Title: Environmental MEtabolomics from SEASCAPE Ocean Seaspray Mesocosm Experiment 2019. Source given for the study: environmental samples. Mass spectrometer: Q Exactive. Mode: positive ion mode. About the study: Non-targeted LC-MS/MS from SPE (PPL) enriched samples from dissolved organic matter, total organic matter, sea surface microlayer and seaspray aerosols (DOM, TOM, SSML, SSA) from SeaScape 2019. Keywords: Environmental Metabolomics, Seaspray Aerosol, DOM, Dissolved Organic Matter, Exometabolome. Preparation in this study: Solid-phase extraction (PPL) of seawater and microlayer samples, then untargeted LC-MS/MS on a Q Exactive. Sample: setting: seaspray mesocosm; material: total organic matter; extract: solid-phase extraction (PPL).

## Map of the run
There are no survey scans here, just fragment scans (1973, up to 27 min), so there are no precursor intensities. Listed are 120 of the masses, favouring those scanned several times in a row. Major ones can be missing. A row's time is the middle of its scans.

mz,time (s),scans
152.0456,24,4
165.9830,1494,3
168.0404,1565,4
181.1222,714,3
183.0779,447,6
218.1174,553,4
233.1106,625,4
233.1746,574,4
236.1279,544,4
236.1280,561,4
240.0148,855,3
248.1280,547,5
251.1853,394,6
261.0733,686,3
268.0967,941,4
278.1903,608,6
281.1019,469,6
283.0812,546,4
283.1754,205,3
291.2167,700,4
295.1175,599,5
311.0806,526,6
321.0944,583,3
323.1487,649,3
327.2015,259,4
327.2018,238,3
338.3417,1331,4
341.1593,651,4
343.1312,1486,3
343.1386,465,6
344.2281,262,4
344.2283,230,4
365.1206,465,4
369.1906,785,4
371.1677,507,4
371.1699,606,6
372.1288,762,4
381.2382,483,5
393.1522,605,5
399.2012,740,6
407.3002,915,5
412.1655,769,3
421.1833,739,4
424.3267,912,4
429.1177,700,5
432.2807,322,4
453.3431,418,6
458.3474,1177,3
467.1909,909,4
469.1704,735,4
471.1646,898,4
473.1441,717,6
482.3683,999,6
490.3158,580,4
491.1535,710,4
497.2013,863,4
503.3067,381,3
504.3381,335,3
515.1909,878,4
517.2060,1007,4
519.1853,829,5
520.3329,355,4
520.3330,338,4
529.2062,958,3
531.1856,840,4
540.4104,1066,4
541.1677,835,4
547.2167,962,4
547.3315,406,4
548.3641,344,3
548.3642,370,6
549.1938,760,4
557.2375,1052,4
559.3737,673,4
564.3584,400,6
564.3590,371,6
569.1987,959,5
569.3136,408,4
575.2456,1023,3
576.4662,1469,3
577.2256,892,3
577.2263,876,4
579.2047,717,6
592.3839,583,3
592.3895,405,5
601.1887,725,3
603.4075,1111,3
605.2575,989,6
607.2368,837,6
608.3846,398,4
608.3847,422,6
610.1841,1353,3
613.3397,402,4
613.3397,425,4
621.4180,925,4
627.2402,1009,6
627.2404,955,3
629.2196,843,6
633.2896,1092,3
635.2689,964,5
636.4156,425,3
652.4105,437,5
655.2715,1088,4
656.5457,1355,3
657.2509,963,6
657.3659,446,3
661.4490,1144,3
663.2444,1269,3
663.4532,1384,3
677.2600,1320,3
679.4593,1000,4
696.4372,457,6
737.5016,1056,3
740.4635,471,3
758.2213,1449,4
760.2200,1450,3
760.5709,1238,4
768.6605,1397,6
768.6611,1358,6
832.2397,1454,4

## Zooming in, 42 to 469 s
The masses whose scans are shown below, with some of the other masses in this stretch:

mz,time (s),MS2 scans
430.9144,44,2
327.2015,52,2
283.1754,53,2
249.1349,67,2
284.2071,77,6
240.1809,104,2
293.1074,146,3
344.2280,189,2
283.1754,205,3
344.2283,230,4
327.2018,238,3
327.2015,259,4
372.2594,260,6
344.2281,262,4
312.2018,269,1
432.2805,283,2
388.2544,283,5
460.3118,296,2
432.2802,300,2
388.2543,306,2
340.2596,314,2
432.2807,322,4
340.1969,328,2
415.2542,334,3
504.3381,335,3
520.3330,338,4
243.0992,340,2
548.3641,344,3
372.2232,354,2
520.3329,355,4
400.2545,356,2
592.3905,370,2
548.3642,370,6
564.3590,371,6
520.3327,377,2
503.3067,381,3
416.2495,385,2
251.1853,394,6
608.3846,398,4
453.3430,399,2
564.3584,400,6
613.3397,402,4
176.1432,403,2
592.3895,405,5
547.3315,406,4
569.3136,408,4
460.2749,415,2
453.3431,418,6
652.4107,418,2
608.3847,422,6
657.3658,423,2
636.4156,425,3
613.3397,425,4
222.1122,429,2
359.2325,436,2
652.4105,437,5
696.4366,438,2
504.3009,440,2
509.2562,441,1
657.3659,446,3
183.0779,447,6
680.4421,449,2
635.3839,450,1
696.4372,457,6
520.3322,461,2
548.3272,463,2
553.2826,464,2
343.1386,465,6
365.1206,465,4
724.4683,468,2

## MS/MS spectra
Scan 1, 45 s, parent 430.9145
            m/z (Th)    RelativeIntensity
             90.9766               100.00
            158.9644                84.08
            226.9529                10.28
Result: Reads as salt cluster ion.

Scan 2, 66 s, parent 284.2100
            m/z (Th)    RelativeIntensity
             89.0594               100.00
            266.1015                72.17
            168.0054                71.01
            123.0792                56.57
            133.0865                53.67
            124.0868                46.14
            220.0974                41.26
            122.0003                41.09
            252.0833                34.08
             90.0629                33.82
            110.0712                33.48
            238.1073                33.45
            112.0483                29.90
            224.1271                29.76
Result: Small ions: 124.0868 C6H10N3+, 110.0712 C5H8N3+. Commonly read as 110.0712 (histidine immonium), though other structures fit.

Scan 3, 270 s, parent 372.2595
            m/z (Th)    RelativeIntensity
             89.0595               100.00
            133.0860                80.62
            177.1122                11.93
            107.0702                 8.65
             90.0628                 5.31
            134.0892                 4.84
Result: Likely formula C16H34O8 ([M+NH4]+, ion C16H38NO8+). Likely class: Organooxygen compounds.
Peak assignments: 89.0595 = C4H9O2+ | 107.0702 = C4H11O3+ | 133.0860 = C6H13O3+ | 177.1122 = C8H17O4+

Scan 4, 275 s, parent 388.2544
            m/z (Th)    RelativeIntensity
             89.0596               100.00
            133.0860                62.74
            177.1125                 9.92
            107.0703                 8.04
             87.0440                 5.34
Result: [M+NH4]+ of C16H34O9: Octaethylene glycol, OCCOCCOCCOCCOCCOCCOCCOCCO. Likely class: Organooxygen compounds.
Peak assignments: 87.0440 = C4H7O2+ | 89.0596 = C4H9O2+ | 107.0703 = C4H11O3+ | 133.0860 = C6H13O3+ | 177.1125 = C8H17O4+
Structure candidates for C16H34O9 [M+NH4]+, most likely first: Octaethylene glycol, OCCOCCOCCOCCOCCOCCOCCOCCO 0.91 | not listed 0.09

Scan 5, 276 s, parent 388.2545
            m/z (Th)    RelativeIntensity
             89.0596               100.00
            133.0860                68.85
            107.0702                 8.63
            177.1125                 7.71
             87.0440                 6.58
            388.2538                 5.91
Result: [M+NH4]+ of C16H34O9: Octaethylene glycol, OCCOCCOCCOCCOCCOCCOCCOCCO. Likely class: Organooxygen compounds.
Peak assignments: 87.0440 = C4H7O2+ | 89.0596 = C4H9O2+ | 107.0702 = C4H11O3+ | 133.0860 = C6H13O3+ | 177.1125 = C8H17O4+ | 388.2538 = C16H38NO9+ (precursor)
Structure candidates for C16H34O9 [M+NH4]+, most likely first: Octaethylene glycol, OCCOCCOCCOCCOCCOCCOCCOCCO 0.91 | not listed 0.09

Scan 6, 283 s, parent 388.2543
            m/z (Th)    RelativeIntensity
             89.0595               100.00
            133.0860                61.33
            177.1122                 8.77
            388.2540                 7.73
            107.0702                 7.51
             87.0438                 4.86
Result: [M+NH4]+ of C16H34O9: Octaethylene glycol, OCCOCCOCCOCCOCCOCCOCCOCCO. Likely class: Organooxygen compounds.
Peak assignments: 87.0438 = C4H7O2+ | 89.0595 = C4H9O2+ | 107.0702 = C4H11O3+ | 133.0860 = C6H13O3+ | 177.1122 = C8H17O4+ | 388.2540 = C16H38NO9+ (precursor)
Structure candidates for C16H34O9 [M+NH4]+, most likely first: Octaethylene glycol, OCCOCCOCCOCCOCCOCCOCCOCCO 0.91 | not listed 0.09

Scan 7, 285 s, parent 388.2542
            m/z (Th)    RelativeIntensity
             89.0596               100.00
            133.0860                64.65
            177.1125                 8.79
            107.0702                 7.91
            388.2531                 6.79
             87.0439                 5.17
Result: [M+NH4]+ of C16H34O9: Octaethylene glycol, OCCOCCOCCOCCOCCOCCOCCOCCO. Likely class: Organooxygen compounds.
Peak assignments: 87.0439 = C4H7O2+ | 89.0596 = C4H9O2+ | 107.0702 = C4H11O3+ | 133.0860 = C6H13O3+ | 177.1125 = C8H17O4+ | 388.2531 = C16H38NO9+ (precursor)
Structure candidates for C16H34O9 [M+NH4]+, most likely first: Octaethylene glycol, OCCOCCOCCOCCOCCOCCOCCOCCO 0.91 | not listed 0.09

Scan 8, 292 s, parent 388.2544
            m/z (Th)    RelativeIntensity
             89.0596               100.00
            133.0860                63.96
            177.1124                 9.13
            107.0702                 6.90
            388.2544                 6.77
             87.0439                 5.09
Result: [M+NH4]+ of C16H34O9: Octaethylene glycol, OCCOCCOCCOCCOCCOCCOCCOCCO. Likely class: Organooxygen compounds.
Peak assignments: 87.0439 = C4H7O2+ | 89.0596 = C4H9O2+ | 107.0702 = C4H11O3+ | 133.0860 = C6H13O3+ | 177.1124 = C8H17O4+ | 388.2544 = C16H38NO9+ (precursor)
Structure candidates for C16H34O9 [M+NH4]+, most likely first: Octaethylene glycol, OCCOCCOCCOCCOCCOCCOCCOCCO 0.91 | not listed 0.09

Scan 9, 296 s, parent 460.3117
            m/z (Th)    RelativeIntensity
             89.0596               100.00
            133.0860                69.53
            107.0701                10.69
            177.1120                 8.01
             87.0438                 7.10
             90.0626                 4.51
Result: Likely formula C20H42O10 ([M+NH4]+, ion C20H46NO10+). Likely class: Organooxygen compounds.
Peak assignments: 87.0438 = C4H7O2+ | 89.0596 = C4H9O2+ | 107.0701 = C4H11O3+ | 133.0860 = C6H13O3+ | 177.1120 = C8H17O4+
Structure candidates for C20H42O10 [M+NH4]+, most likely first: OCCOCCOCCOCCOCCCCOCCOCCOCCOCCO 0.48 | PEG-10EO, CCOCCOCCOCCOCCOCCOCCOCCOCCOCCO 0.08 | not listed 0.44

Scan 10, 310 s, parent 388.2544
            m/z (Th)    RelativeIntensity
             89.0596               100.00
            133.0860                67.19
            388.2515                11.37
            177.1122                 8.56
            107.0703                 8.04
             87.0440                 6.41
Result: [M+NH4]+ of C16H34O9: Octaethylene glycol, OCCOCCOCCOCCOCCOCCOCCOCCO. Likely class: Organooxygen compounds.
Peak assignments: 87.0440 = C4H7O2+ | 89.0596 = C4H9O2+ | 107.0703 = C4H11O3+ | 133.0860 = C6H13O3+ | 177.1122 = C8H17O4+ | 388.2515 = C16H38NO9+ (precursor)
Structure candidates for C16H34O9 [M+NH4]+, most likely first: Octaethylene glycol, OCCOCCOCCOCCOCCOCCOCCOCCO 0.91 | not listed 0.09

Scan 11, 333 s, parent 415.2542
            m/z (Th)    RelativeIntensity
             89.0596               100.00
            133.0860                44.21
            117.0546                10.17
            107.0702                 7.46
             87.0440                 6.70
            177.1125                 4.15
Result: C18H38O10, [M+H]+: Nonaethylene glycol or an isomer (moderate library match). OCCOCCOCCOCCOCCOCCOCCOCCOCCO. Compound class: Organic oxygen compounds / Organooxygen compounds.
Peak assignments: 87.0440 = C4H7O2+ | 89.0596 = C4H9O2+ | 107.0702 = C4H11O3+ | 133.0860 = C6H13O3+ | 177.1125 = C8H17O4+

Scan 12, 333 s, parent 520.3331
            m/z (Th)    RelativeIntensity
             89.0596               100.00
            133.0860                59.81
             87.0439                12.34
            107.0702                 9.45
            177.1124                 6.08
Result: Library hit: undecaethylene glycol; C22H46O12; [M+NH4]+; OCCOCCOCCOCCOCCOCCOCCOCCOCCOCCOCCO. Compound class: Organic oxygen compounds > Organooxygen compounds.
Peak assignments: 87.0439 = C4H7O2+ | 89.0596 = C4H9O2+ | 133.0860 = C6H13O3+ | 177.1124 = C8H17O4+

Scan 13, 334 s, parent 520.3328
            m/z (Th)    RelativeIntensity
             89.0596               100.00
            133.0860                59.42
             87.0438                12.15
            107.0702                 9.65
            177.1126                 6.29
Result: [M+NH4]+ of undecaethylene glycol (C22H46O12); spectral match. OCCOCCOCCOCCOCCOCCOCCOCCOCCOCCOCCO. (Organic oxygen compounds / Organooxygen compounds).
Peak assignments: 87.0438 = C4H7O2+ | 89.0596 = C4H9O2+ | 133.0860 = C6H13O3+ | 177.1126 = C8H17O4+

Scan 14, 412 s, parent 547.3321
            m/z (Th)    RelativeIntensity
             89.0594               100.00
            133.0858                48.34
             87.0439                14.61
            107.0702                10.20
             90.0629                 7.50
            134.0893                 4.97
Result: [M+H]+ of C24H50O13, probably dodecaethylene glycol, OCCOCCOCCOCCOCCOCCOCCOCCOCCOCCOCCOCCO. Likely class: Organooxygen compounds.
Peak assignments: 87.0439 = C4H7O2+ | 89.0594 = C4H9O2+ | 107.0702 = C4H11O3+ | 133.0858 = C6H13O3+
Structure candidates for C24H50O13 [M+H]+, most likely first: dodecaethylene glycol, OCCOCCOCCOCCOCCOCCOCCOCCOCCOCCOCCOCCO 0.84 | not listed 0.16

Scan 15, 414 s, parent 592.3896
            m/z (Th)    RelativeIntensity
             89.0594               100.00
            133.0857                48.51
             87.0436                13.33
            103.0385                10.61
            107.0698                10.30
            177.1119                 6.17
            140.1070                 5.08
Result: Likely formula C26H54O13 ([M+NH4]+, ion C26H58NO13+). Likely class: Organooxygen compounds.
Peak assignments: 87.0436 = C4H7O2+ | 89.0594 = C4H9O2+ | 103.0385 = C4H7O3+ | 107.0698 = C4H11O3+ | 133.0857 = C6H13O3+ | 177.1119 = C8H17O4+
Structure candidates for C26H54O13 [M+NH4]+, most likely first: CCOCCOCCOCCOCCOCCOCCOCCOCCOCCOCCOCCOCCO 0.16 | OCCOCCOCCOCCOCCOCCCCOCCOCCOCCOCCOCCOCCO 0.09 | not listed 0.75

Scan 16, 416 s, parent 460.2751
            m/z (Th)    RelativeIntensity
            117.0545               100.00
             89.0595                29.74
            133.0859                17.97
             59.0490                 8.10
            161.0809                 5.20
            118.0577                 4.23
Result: [M+NH4]+ of C19H38O11, probably COC(=O)COCCOCCOCCOCCOCCOCCOCCOCCO. Likely class: Carboxylic acids and derivatives.
Peak assignments: 59.0490 = C3H7O+ | 89.0595 = C4H9O2+ | 117.0545 = C5H9O3+ | 133.0859 = C6H13O3+ | 161.0809 = C7H13O4+
Structure candidates for C19H38O11 [M+NH4]+, most likely first: COC(=O)COCCOCCOCCOCCOCCOCCOCCOCCO 0.73 | O=C(O)CCOCCOCCOCCOCCOCCOCCOCCOCCO 0.05 | not listed 0.22

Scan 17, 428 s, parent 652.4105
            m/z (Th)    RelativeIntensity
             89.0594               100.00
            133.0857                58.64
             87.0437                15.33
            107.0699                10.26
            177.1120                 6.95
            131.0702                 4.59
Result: [M+NH4]+ of C28H58O15, probably HO-PEG14-OH, OCCOCCOCCOCCOCCOCCOCCOCCOCCOCCOCCOCCOCCOCCO. Likely class: Organooxygen compounds.
Peak assignments: 87.0437 = C4H7O2+ | 89.0594 = C4H9O2+ | 107.0699 = C4H11O3+ | 131.0702 = C6H11O3+ | 133.0857 = C6H13O3+ | 177.1120 = C8H17O4+
Structure candidates for C28H58O15 [M+NH4]+, most likely first: HO-PEG14-OH, OCCOCCOCCOCCOCCOCCOCCOCCOCCOCCOCCOCCOCCOCCO 0.86 | not listed 0.14

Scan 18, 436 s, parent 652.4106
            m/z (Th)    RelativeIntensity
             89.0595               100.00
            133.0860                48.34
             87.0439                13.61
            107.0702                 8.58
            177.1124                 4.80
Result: [M+NH4]+ of C28H58O15, probably HO-PEG14-OH, OCCOCCOCCOCCOCCOCCOCCOCCOCCOCCOCCOCCOCCOCCO. Likely class: Organooxygen compounds.
Peak assignments: 87.0439 = C4H7O2+ | 89.0595 = C4H9O2+ | 107.0702 = C4H11O3+ | 133.0860 = C6H13O3+ | 177.1124 = C8H17O4+
Structure candidates for C28H58O15 [M+NH4]+, most likely first: HO-PEG14-OH, OCCOCCOCCOCCOCCOCCOCCOCCOCCOCCOCCOCCOCCOCCO 0.86 | not listed 0.14

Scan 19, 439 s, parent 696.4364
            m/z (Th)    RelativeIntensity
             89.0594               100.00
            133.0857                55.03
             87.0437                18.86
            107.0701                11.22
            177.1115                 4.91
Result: [M+NH4]+ of C30H62O16, probably HO-PEG15-OH, OCCOCCOCCOCCOCCOCCOCCOCCOCCOCCOCCOCCOCCOCCOCCO. Likely class: Organooxygen compounds.
Peak assignments: 87.0437 = C4H7O2+ | 89.0594 = C4H9O2+ | 107.0701 = C4H11O3+ | 133.0857 = C6H13O3+ | 177.1115 = C8H17O4+
Structure candidates for C30H62O16 [M+NH4]+, most likely first: HO-PEG15-OH, OCCOCCOCCOCCOCCOCCOCCOCCOCCOCCOCCOCCOCCOCCOCCO 0.89 | not listed 0.11

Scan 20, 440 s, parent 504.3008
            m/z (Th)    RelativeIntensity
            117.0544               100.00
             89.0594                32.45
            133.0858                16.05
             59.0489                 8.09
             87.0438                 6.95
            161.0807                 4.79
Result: [M+NH4]+ of C21H42O12, probably COC(=O)COCCOCCOCCOCCOCCOCCOCCOCCOCCO. Likely class: Carboxylic acids and derivatives.
Peak assignments: 59.0489 = C3H7O+ | 87.0438 = C4H7O2+ | 89.0594 = C4H9O2+ | 117.0544 = C5H9O3+ | 133.0858 = C6H13O3+ | 161.0807 = C7H13O4+
Structure candidates for C21H42O12 [M+NH4]+, most likely first: COC(=O)COCCOCCOCCOCCOCCOCCOCCOCCOCCO 0.79 | not listed 0.21

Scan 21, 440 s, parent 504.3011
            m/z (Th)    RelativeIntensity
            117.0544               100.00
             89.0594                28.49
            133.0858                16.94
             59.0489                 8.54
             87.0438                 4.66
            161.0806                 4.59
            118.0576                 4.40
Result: [M+NH4]+ of C21H42O12, probably COC(=O)COCCOCCOCCOCCOCCOCCOCCOCCOCCO. Likely class: Carboxylic acids and derivatives.
Peak assignments: 59.0489 = C3H7O+ | 87.0438 = C4H7O2+ | 89.0594 = C4H9O2+ | 117.0544 = C5H9O3+ | 133.0858 = C6H13O3+ | 161.0806 = C7H13O4+
Structure candidates for C21H42O12 [M+NH4]+, most likely first: COC(=O)COCCOCCOCCOCCOCCOCCOCCOCCOCCO 0.79 | not listed 0.21

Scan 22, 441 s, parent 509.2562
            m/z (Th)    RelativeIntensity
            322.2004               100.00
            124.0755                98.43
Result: Appears at about the same time as scan 20, and the two masses fit one molecule, C21H42O12, as [M+NH4]+ there and [M+Na]+ here. The ion is then C21H42NaO12+.

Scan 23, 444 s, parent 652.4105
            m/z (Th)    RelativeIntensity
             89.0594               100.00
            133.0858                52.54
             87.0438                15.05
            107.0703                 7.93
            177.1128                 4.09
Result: [M+NH4]+ of C28H58O15, probably HO-PEG14-OH, OCCOCCOCCOCCOCCOCCOCCOCCOCCOCCOCCOCCOCCOCCO. Likely class: Organooxygen compounds.
Peak assignments: 87.0438 = C4H7O2+ | 89.0594 = C4H9O2+ | 107.0703 = C4H11O3+ | 133.0858 = C6H13O3+ | 177.1128 = C8H17O4+
Structure candidates for C28H58O15 [M+NH4]+, most likely first: HO-PEG14-OH, OCCOCCOCCOCCOCCOCCOCCOCCOCCOCCOCCOCCOCCOCCO 0.86 | not listed 0.14

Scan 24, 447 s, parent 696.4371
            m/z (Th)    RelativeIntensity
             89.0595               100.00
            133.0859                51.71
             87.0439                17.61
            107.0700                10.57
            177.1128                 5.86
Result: [M+NH4]+ of C30H62O16, probably HO-PEG15-OH, OCCOCCOCCOCCOCCOCCOCCOCCOCCOCCOCCOCCOCCOCCOCCO. Likely class: Organooxygen compounds.
Peak assignments: 87.0439 = C4H7O2+ | 89.0595 = C4H9O2+ | 107.0700 = C4H11O3+ | 133.0859 = C6H13O3+ | 177.1128 = C8H17O4+
Structure candidates for C30H62O16 [M+NH4]+, most likely first: HO-PEG15-OH, OCCOCCOCCOCCOCCOCCOCCOCCOCCOCCOCCOCCOCCOCCOCCO 0.89 | not listed 0.11

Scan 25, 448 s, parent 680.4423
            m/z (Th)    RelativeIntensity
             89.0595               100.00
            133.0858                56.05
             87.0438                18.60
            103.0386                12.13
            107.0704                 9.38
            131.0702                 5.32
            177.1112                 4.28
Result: Likely formula C30H62O15 ([M+NH4]+, ion C30H66NO15+). Likely class: Organooxygen compounds.
Peak assignments: 87.0438 = C4H7O2+ | 89.0595 = C4H9O2+ | 103.0386 = C4H7O3+ | 107.0704 = C4H11O3+ | 131.0702 = C6H11O3+ | 133.0858 = C6H13O3+ | 177.1112 = C8H17O4+
Structure candidates for C30H62O15 [M+NH4]+, most likely first: CCOCCOCCOCCOCCOCCOCCOCCOCCOCCOCCOCCOCCOCCOCCO 0.43 | OCCOCCOCCOCCOCCOCCOCCCCOCCOCCOCCOCCOCCOCCOCCO 0.17 | not listed 0.40

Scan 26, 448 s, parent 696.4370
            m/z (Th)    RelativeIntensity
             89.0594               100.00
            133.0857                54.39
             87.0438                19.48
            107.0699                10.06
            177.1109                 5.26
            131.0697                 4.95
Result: [M+NH4]+ of C30H62O16, probably HO-PEG15-OH, OCCOCCOCCOCCOCCOCCOCCOCCOCCOCCOCCOCCOCCOCCOCCO. Likely class: Organooxygen compounds.
Peak assignments: 87.0438 = C4H7O2+ | 89.0594 = C4H9O2+ | 107.0699 = C4H11O3+ | 131.0697 = C6H11O3+ | 133.0857 = C6H13O3+
Structure candidates for C30H62O16 [M+NH4]+, most likely first: HO-PEG15-OH, OCCOCCOCCOCCOCCOCCOCCOCCOCCOCCOCCOCCOCCOCCOCCO 0.89 | not listed 0.11

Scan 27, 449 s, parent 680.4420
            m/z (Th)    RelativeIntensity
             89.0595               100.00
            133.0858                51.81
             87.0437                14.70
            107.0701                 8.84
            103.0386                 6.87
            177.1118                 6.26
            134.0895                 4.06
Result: Likely formula C30H62O15 ([M+NH4]+, ion C30H66NO15+). Likely class: Organooxygen compounds.
Peak assignments: 87.0437 = C4H7O2+ | 89.0595 = C4H9O2+ | 103.0386 = C4H7O3+ | 107.0701 = C4H11O3+ | 133.0858 = C6H13O3+ | 177.1118 = C8H17O4+
Structure candidates for C30H62O15 [M+NH4]+, most likely first: CCOCCOCCOCCOCCOCCOCCOCCOCCOCCOCCOCCOCCOCCOCCO 0.43 | OCCOCCOCCOCCOCCOCCOCCCCOCCOCCOCCOCCOCCOCCOCCO 0.17 | not listed 0.40

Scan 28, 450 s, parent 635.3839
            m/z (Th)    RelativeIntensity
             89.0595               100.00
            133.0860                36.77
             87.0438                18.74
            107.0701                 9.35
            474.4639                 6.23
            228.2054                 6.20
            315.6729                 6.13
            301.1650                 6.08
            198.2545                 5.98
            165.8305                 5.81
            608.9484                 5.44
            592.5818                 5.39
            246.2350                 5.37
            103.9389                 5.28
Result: [M+H]+ of C28H58O15; best candidate, uncertain: HO-PEG14-OH, OCCOCCOCCOCCOCCOCCOCCOCCOCCOCCOCCOCCOCCOCCO. Likely class: Organooxygen compounds.
Peak assignments: 87.0438 = C4H7O2+ | 89.0595 = C4H9O2+ | 107.0701 = C4H11O3+ | 133.0860 = C6H13O3+ | 301.1650 = C15H25O6+
Structure candidates for C28H58O15 [M+H]+, most likely first: HO-PEG14-OH, OCCOCCOCCOCCOCCOCCOCCOCCOCCOCCOCCOCCOCCOCCO 0.58 | not listed 0.42

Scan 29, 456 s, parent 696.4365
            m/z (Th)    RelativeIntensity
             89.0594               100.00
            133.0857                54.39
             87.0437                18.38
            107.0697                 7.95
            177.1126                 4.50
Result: [M+NH4]+ of C30H62O16, probably HO-PEG15-OH, OCCOCCOCCOCCOCCOCCOCCOCCOCCOCCOCCOCCOCCOCCOCCO. Likely class: Organooxygen compounds.
Peak assignments: 87.0437 = C4H7O2+ | 89.0594 = C4H9O2+ | 107.0697 = C4H11O3+ | 133.0857 = C6H13O3+ | 177.1126 = C8H17O4+
Structure candidates for C30H62O16 [M+NH4]+, most likely first: HO-PEG15-OH, OCCOCCOCCOCCOCCOCCOCCOCCOCCOCCOCCOCCOCCOCCOCCO 0.89 | not listed 0.11

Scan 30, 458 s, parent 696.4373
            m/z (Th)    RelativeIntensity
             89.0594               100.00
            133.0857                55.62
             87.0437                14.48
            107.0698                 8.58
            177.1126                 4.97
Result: [M+NH4]+ of C30H62O16, probably HO-PEG15-OH, OCCOCCOCCOCCOCCOCCOCCOCCOCCOCCOCCOCCOCCOCCOCCO. Likely class: Organooxygen compounds.
Peak assignments: 87.0437 = C4H7O2+ | 89.0594 = C4H9O2+ | 107.0698 = C4H11O3+ | 133.0857 = C6H13O3+ | 177.1126 = C8H17O4+
Structure candidates for C30H62O16 [M+NH4]+, most likely first: HO-PEG15-OH, OCCOCCOCCOCCOCCOCCOCCOCCOCCOCCOCCOCCOCCOCCOCCO 0.89 | not listed 0.11

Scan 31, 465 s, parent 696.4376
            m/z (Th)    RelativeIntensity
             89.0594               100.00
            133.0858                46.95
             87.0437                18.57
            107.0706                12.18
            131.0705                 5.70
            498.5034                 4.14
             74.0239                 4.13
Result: [M+NH4]+ of C30H62O16, probably HO-PEG15-OH, OCCOCCOCCOCCOCCOCCOCCOCCOCCOCCOCCOCCOCCOCCOCCO. Likely class: Organooxygen compounds.
Peak assignments: 87.0437 = C4H7O2+ | 89.0594 = C4H9O2+ | 107.0706 = C4H11O3+ | 131.0705 = C6H11O3+ | 133.0858 = C6H13O3+
Structure candidates for C30H62O16 [M+NH4]+, most likely first: HO-PEG15-OH, OCCOCCOCCOCCOCCOCCOCCOCCOCCOCCOCCOCCOCCOCCOCCO 0.87 | not listed 0.13

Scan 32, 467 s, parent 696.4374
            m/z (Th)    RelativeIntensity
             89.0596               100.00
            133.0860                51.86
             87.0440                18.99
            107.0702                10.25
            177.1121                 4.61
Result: [M+NH4]+ of C30H62O16, probably HO-PEG15-OH, OCCOCCOCCOCCOCCOCCOCCOCCOCCOCCOCCOCCOCCOCCOCCO. Likely class: Organooxygen compounds.
Peak assignments: 87.0440 = C4H7O2+ | 89.0596 = C4H9O2+ | 107.0702 = C4H11O3+ | 133.0860 = C6H13O3+ | 177.1121 = C8H17O4+
Structure candidates for C30H62O16 [M+NH4]+, most likely first: HO-PEG15-OH, OCCOCCOCCOCCOCCOCCOCCOCCOCCOCCOCCOCCOCCOCCOCCO 0.89 | not listed 0.11

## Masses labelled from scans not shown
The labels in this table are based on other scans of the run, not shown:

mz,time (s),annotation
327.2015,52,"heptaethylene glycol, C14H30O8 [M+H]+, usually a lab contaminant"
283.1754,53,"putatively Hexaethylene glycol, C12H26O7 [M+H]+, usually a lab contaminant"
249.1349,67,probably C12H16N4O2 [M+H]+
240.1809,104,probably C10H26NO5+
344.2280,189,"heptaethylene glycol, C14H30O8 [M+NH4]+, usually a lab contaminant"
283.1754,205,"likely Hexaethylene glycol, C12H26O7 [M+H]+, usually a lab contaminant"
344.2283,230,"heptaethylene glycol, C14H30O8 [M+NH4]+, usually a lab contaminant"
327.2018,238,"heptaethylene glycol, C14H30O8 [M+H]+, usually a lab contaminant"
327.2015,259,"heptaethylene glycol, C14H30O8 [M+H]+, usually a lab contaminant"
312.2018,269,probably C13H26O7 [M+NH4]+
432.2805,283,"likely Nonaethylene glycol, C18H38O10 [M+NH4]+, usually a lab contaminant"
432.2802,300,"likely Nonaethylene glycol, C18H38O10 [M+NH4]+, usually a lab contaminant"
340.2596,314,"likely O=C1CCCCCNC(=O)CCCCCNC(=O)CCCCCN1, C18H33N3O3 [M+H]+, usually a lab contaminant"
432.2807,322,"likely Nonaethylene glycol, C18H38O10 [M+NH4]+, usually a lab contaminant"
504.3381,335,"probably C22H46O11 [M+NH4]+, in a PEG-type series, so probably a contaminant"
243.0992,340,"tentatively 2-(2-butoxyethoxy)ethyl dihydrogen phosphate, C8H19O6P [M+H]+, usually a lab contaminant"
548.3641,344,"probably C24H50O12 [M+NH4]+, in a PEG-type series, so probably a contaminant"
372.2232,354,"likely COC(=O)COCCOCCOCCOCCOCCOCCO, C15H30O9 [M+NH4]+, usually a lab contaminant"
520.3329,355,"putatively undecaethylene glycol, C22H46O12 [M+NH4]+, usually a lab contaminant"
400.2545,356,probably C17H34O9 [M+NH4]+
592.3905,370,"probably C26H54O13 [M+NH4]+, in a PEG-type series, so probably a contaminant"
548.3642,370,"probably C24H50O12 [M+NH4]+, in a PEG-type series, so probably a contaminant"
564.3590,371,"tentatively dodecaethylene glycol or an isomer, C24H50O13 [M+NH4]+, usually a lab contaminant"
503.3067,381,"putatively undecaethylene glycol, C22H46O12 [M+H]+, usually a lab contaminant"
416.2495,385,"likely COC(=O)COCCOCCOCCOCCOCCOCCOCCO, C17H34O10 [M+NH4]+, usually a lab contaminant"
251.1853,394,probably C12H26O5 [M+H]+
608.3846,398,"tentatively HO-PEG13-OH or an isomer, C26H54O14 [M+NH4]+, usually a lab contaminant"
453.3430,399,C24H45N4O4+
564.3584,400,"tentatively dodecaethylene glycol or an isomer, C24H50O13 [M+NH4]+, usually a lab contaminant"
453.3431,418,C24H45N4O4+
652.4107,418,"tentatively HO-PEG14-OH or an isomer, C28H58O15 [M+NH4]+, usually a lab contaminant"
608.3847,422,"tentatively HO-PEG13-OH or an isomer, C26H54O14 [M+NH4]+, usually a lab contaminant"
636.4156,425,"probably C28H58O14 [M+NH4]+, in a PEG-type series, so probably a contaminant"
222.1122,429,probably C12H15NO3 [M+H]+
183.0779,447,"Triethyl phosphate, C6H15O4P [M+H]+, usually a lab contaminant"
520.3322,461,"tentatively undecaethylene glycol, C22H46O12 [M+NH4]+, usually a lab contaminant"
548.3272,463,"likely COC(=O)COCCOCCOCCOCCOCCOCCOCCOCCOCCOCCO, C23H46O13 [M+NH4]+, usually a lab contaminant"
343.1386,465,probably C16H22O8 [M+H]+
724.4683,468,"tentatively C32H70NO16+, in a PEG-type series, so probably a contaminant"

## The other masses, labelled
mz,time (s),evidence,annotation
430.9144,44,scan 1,probably a salt cluster ion
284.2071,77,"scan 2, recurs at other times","not assigned (perhaps background, or a peak's tail)"
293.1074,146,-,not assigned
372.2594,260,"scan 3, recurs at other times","probably C16H34O8 [M+NH4]+ (perhaps background, or a peak's tail)"
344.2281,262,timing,"probably [M+NH4]+ of the molecule that gives 327.2015 (heptaethylene glycol), usually a lab contaminant"
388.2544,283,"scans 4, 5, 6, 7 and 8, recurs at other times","Octaethylene glycol, C16H34O9 [M+NH4]+, usually a lab contaminant (perhaps background, or a peak's tail)"
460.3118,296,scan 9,"probably C20H42O10 [M+NH4]+, in a PEG-type series, so probably a contaminant"
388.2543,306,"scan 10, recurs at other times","Octaethylene glycol, C16H34O9 [M+NH4]+, usually a lab contaminant (perhaps background, or a peak's tail)"
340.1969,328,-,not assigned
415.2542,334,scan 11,"tentatively Nonaethylene glycol or an isomer, C18H38O10 [M+H]+, usually a lab contaminant"
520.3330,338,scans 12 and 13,"putatively undecaethylene glycol, C22H46O12 [M+NH4]+, usually a lab contaminant"
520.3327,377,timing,"probably [M+NH4]+ of the molecule that gives 503.3067 (putatively undecaethylene glycol), usually a lab contaminant"
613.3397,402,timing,"probably [M+Na]+ of the molecule that gives 608.3846 (tentatively HO-PEG13-OH or an isomer), usually a lab contaminant"
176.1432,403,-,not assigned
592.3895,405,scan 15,"probably C26H54O13 [M+NH4]+, in a PEG-type series, so probably a contaminant"
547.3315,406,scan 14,"likely dodecaethylene glycol, C24H50O13 [M+H]+, usually a lab contaminant"
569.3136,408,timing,"probably [M+Na]+ of the molecule that gives 547.3315 (likely dodecaethylene glycol), usually a lab contaminant"
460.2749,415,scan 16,"likely COC(=O)COCCOCCOCCOCCOCCOCCOCCOCCO, C19H38O11 [M+NH4]+, usually a lab contaminant"
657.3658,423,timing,"probably [M+Na]+ of the molecule that gives 652.4107 (tentatively HO-PEG14-OH or an isomer), usually a lab contaminant"
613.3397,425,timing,"probably [M+Na]+ of the molecule that gives 608.3847 (tentatively HO-PEG13-OH or an isomer), usually a lab contaminant"
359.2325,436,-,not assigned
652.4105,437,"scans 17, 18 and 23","likely HO-PEG14-OH, C28H58O15 [M+NH4]+, usually a lab contaminant"
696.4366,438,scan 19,"likely HO-PEG15-OH, C30H62O16 [M+NH4]+, usually a lab contaminant"
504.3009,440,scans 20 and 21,"likely COC(=O)COCCOCCOCCOCCOCCOCCOCCOCCOCCO, C21H42O12 [M+NH4]+, usually a lab contaminant"
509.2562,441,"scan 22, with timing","probably [M+Na]+ of the molecule that gives 504.3009 (likely COC(=O)COCCOCCOCCOCCOCCOCCOCCOCCOCCO), usually a lab contaminant"
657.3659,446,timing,"probably [M+Na]+ of the molecule that gives 635.3839 (tentatively HO-PEG14-OH), usually a lab contaminant"
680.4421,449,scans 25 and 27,"probably C30H62O15 [M+NH4]+, in a PEG-type series, so probably a contaminant"
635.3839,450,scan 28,"tentatively HO-PEG14-OH, C28H58O15 [M+H]+, usually a lab contaminant"
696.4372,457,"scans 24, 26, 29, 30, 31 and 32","likely HO-PEG15-OH, C30H62O16 [M+NH4]+, usually a lab contaminant"
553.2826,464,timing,"probably [M+Na]+ of the molecule that gives 548.3272 (likely COC(=O)COCCOCCOCCOCCOCCOCCOCCOCCOCCOCCO), usually a lab contaminant"
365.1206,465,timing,probably [M+Na]+ of the molecule that gives 343.1386 (C16H22O8)

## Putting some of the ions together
- At 259 s, 2 masses probably come from one molecule, heptaethylene glycol (C14H30O8), usually a lab contaminant: 327.2015 [M+H]+ and 344.2281 [M+NH4]+.
- At 381 s, 2 masses probably come from one molecule, putatively undecaethylene glycol (C22H46O12), usually a lab contaminant: 503.3067 [M+H]+ and 520.3327 [M+NH4]+.
- At 398 s, 2 masses probably come from one molecule, tentatively HO-PEG13-OH or an isomer (C26H54O14), usually a lab contaminant: 608.3846 [M+NH4]+ and 613.3397 [M+Na]+.
- At 406 s, 2 masses probably come from one molecule, likely dodecaethylene glycol (C24H50O13), usually a lab contaminant: 547.3315 [M+H]+ and 569.3136 [M+Na]+.
- At 418 s, 2 masses probably come from one molecule, tentatively HO-PEG14-OH or an isomer (C28H58O15), usually a lab contaminant: 652.4107 [M+NH4]+ and 657.3658 [M+Na]+.
- At 422 s, 2 masses probably come from one molecule, tentatively HO-PEG13-OH or an isomer (C26H54O14), usually a lab contaminant: 608.3847 [M+NH4]+ and 613.3397 [M+Na]+.
- At 440 s, 2 masses probably come from one molecule, likely COC(=O)COCCOCCOCCOCCOCCOCCOCCOCCOCCO (C21H42O12), usually a lab contaminant: 504.3009 [M+NH4]+ and 509.2562 [M+Na]+.
- At 450 s, 2 masses probably come from one molecule, tentatively HO-PEG14-OH (C28H58O15), usually a lab contaminant: 635.3839 [M+H]+ and 657.3659 [M+Na]+.
- At 463 s, 2 masses probably come from one molecule, likely COC(=O)COCCOCCOCCOCCOCCOCCOCCOCCOCCOCCO (C23H46O13), usually a lab contaminant: 548.3272 [M+NH4]+ and 553.2826 [M+Na]+.
- At 465 s, 2 masses probably come from one molecule, C16H22O8: 343.1386 [M+H]+ and 365.1206 [M+Na]+.